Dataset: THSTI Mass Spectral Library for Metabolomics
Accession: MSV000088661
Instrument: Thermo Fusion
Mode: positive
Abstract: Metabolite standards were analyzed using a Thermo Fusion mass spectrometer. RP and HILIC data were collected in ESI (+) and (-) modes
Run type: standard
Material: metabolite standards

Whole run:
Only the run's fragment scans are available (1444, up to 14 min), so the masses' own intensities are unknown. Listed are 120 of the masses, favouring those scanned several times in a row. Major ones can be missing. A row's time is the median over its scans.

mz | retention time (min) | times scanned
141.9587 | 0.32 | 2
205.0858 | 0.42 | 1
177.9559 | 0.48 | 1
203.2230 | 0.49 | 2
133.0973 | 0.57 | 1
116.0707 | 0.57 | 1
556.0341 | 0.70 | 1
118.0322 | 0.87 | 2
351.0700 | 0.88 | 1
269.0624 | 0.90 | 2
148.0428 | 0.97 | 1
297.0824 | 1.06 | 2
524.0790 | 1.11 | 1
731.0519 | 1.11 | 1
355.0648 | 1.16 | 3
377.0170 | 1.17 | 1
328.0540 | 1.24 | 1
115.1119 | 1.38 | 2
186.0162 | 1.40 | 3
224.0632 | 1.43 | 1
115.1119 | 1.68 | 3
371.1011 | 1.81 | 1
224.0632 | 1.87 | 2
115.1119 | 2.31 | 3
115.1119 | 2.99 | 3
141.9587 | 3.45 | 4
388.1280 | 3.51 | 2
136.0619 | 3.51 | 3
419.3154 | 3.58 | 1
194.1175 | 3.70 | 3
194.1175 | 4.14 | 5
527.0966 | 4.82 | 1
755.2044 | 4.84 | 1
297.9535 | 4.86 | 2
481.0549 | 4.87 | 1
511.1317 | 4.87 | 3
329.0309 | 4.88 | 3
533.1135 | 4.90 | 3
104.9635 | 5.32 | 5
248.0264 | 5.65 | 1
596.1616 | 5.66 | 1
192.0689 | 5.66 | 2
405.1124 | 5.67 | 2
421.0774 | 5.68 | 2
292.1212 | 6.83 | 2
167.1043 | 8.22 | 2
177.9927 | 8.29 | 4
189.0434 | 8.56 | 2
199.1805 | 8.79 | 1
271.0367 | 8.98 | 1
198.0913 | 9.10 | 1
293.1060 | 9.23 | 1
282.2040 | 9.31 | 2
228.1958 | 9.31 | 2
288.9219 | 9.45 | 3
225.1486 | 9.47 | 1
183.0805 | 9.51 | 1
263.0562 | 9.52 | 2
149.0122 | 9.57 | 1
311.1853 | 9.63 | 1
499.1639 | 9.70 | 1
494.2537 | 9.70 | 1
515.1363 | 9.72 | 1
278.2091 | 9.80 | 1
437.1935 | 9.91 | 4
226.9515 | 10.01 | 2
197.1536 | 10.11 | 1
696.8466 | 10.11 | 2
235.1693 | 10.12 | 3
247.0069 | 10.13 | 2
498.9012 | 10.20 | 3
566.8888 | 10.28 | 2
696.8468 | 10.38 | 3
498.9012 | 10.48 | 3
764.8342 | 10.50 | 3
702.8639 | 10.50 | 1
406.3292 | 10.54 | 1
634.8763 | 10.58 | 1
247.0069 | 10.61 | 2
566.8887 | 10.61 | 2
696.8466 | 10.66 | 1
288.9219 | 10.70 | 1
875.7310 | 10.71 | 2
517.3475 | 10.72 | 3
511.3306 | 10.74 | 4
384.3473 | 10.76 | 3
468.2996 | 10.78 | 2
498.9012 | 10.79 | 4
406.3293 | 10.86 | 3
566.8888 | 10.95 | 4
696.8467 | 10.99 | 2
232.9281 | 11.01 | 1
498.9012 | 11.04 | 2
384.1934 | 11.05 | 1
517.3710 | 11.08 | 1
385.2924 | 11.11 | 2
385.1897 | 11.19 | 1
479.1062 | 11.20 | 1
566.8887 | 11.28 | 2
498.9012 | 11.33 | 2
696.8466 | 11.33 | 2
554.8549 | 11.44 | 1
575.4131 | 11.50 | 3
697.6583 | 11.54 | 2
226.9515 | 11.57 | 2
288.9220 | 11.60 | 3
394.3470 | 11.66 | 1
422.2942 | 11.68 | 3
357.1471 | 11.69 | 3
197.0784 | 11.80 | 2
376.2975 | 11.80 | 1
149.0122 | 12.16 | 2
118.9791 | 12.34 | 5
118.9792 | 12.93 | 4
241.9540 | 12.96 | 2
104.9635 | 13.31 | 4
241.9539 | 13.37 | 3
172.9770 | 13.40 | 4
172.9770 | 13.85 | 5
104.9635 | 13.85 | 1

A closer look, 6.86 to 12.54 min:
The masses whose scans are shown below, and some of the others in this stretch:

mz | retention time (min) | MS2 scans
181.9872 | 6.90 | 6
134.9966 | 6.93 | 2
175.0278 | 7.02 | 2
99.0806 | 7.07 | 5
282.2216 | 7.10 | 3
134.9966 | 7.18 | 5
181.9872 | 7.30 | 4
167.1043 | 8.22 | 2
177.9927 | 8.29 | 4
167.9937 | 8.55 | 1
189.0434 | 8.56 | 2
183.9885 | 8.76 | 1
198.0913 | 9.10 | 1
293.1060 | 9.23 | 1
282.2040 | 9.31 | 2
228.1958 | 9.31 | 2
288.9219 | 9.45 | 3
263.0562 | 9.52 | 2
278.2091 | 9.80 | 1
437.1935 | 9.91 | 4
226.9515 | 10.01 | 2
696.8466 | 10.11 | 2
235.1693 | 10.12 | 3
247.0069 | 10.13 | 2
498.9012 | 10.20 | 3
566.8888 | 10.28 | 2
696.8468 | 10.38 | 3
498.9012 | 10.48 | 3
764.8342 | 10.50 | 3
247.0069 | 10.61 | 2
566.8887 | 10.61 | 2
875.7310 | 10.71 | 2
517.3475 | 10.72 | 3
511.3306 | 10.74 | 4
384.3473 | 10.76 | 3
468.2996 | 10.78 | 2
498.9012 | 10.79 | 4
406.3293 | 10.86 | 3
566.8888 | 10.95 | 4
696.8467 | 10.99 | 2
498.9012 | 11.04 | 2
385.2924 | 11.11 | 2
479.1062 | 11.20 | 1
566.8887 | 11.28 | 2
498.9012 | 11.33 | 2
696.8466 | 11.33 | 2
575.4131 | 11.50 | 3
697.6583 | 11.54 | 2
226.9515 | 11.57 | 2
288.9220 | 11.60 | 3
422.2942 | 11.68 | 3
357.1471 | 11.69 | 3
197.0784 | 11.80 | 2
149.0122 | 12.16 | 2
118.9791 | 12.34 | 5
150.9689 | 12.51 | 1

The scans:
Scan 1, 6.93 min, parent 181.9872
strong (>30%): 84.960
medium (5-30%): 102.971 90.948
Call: Reads as inorganic or metal-containing ion. A better scan would help confirm this.

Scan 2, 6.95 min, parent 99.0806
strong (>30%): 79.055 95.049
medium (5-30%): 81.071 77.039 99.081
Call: Likely formula C6H10O ([M+H]+, ion C6H11O+).

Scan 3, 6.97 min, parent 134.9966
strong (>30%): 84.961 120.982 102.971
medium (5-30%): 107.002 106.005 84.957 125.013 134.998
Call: Probably not a sample metabolite as such: calcium adduct ion, CaC2H7O4+. A better scan would help confirm this.

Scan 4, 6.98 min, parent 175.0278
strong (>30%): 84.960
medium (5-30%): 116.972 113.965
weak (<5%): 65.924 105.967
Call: Reads as inorganic or metal-containing ion. A better scan would help confirm this.

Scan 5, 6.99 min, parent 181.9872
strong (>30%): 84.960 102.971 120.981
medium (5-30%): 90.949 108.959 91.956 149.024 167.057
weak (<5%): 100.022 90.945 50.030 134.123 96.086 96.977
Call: Reads as inorganic or metal-containing ion.

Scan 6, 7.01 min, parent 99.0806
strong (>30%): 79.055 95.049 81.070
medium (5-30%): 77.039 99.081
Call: Likely formula C6H10O ([M+H]+, ion C6H11O+).

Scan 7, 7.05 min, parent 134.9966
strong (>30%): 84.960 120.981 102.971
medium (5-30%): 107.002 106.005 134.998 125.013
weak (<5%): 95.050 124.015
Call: Reads as inorganic or metal-containing ion.

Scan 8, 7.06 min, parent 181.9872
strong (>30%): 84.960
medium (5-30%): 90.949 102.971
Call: Reads as inorganic or metal-containing ion. A better scan would help confirm this.

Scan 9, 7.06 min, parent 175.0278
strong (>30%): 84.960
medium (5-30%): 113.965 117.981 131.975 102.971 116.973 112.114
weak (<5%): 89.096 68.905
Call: Reads as inorganic or metal-containing ion.

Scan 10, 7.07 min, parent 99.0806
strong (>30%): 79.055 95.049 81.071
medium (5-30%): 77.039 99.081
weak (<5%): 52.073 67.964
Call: Likely formula C6H10O ([M+H]+, ion C6H11O+).

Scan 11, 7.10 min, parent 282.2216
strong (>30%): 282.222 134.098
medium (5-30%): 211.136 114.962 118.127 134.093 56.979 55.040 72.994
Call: Ion formula C20H28N+; adduct and structure open. A better scan would help confirm this.

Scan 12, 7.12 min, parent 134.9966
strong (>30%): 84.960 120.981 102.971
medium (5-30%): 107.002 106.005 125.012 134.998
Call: Probably not a sample metabolite as such: calcium adduct ion, CaC2H7O4+.

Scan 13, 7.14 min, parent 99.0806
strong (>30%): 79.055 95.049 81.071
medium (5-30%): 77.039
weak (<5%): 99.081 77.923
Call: Likely formula C6H10O ([M+H]+, ion C6H11O+).

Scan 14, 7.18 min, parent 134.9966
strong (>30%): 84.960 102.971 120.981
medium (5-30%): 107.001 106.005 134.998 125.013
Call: Reads as metal adduct ion.

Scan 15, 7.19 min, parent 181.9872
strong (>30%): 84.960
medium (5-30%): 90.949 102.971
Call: Reads as inorganic or metal-containing ion. A better scan would help confirm this.

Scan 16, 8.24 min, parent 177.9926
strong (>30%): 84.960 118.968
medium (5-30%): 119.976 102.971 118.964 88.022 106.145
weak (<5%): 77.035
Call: Reads as inorganic or metal-containing ion.

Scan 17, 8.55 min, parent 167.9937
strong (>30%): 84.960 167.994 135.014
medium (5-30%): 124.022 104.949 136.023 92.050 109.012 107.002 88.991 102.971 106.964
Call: Ion formula C7H6NS2+; adduct and structure open.

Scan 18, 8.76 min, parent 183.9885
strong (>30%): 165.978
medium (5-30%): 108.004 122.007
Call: Tentatively 2-hydroxysulfanyl-1,3-benzothiazole, OSc1nc2ccccc2s1 (C7H5NOS2, [M+H]+).
Peak assignments:
165.978 C7H4NS2+
122.007 C6H4NS+
108.004 C6H4S+•
Chance of each structure for C7H5NOS2 [M+H]+:
2-hydroxysulfanyl-1,3-benzothiazole, OSc1nc2ccccc2s1: 57%
something else: 43%

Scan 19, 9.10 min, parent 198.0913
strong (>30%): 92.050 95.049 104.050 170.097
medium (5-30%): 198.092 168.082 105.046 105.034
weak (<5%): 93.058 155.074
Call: Ion formula C13H12NO+; adduct and structure open.
Peak assignments:
198.092 precursor
170.097 C12H12N+
105.034 C7H5O+
104.050 C7H6N+
95.049 C6H7O+
92.050 C6H6N+

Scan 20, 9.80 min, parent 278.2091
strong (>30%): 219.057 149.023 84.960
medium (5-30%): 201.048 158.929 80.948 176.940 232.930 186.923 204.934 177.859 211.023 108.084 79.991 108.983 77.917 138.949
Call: Ion formula C15H29NNaO2+; adduct and structure open. Another ion of the same compound would help confirm this. Much of the strong signal is not assigned to this ion.

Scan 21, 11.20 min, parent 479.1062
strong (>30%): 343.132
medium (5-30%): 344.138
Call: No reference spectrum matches. Formula candidates: C22H20N2NaO9+, score 0.29.

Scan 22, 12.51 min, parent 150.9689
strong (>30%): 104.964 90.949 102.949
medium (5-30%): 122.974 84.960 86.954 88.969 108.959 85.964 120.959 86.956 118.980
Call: Reads as inorganic or metal-containing ion.

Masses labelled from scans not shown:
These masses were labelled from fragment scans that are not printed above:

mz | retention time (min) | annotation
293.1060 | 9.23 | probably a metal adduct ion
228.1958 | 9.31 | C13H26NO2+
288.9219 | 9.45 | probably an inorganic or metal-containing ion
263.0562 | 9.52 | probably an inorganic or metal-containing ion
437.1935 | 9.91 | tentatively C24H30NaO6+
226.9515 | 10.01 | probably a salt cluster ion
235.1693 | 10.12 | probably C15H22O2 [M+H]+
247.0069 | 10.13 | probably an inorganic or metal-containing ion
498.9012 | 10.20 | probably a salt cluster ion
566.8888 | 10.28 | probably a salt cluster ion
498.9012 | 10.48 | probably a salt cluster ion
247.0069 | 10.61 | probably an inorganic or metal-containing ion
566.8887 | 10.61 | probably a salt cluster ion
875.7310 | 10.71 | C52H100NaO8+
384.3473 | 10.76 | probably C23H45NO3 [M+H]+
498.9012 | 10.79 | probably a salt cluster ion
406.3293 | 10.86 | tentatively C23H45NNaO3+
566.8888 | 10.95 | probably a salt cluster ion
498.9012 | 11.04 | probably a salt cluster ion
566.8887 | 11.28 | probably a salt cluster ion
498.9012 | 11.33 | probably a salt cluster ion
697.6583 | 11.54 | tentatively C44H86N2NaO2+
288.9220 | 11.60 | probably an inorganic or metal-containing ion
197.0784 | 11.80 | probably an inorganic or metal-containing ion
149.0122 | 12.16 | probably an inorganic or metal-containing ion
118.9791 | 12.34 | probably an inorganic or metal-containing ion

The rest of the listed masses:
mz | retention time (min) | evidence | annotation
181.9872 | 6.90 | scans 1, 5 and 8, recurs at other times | probably an inorganic or metal-containing ion (perhaps background, or a peak's tail)
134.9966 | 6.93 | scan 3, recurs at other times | probably a calcium adduct ion (perhaps background, or a peak's tail)
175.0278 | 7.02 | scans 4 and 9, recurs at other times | probably an inorganic or metal-containing ion (perhaps background, or a peak's tail)
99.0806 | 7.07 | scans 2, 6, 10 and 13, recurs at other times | probably C6H10O [M+H]+ (perhaps background, or a peak's tail)
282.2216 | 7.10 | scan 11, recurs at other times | probably C20H28N+ (perhaps background, or a peak's tail)
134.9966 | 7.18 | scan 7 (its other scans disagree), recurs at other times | probably an inorganic or metal-containing ion (perhaps background, or a peak's tail)
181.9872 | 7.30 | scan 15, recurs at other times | probably an inorganic or metal-containing ion (perhaps background, or a peak's tail)
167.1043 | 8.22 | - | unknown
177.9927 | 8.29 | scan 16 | probably an inorganic or metal-containing ion
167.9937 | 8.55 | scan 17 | probably C7H6NS2+
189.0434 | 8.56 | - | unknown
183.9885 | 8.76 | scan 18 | tentatively 2-hydroxysulfanyl-1,3-benzothiazole, C7H5NOS2 [M+H]+, usually a lab contaminant
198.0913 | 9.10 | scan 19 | C13H12NO+
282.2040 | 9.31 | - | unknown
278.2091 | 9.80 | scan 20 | probably C15H29NNaO2+ (the spectrum may be mixed)
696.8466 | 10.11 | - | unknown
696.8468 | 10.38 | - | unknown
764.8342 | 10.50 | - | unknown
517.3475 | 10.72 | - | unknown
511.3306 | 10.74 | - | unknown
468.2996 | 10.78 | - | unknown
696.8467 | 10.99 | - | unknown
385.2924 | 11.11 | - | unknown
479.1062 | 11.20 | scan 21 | unknown
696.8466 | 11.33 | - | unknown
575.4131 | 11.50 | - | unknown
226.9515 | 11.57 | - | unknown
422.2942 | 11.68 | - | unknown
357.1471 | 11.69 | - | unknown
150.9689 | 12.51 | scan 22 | probably an inorganic or metal-containing ion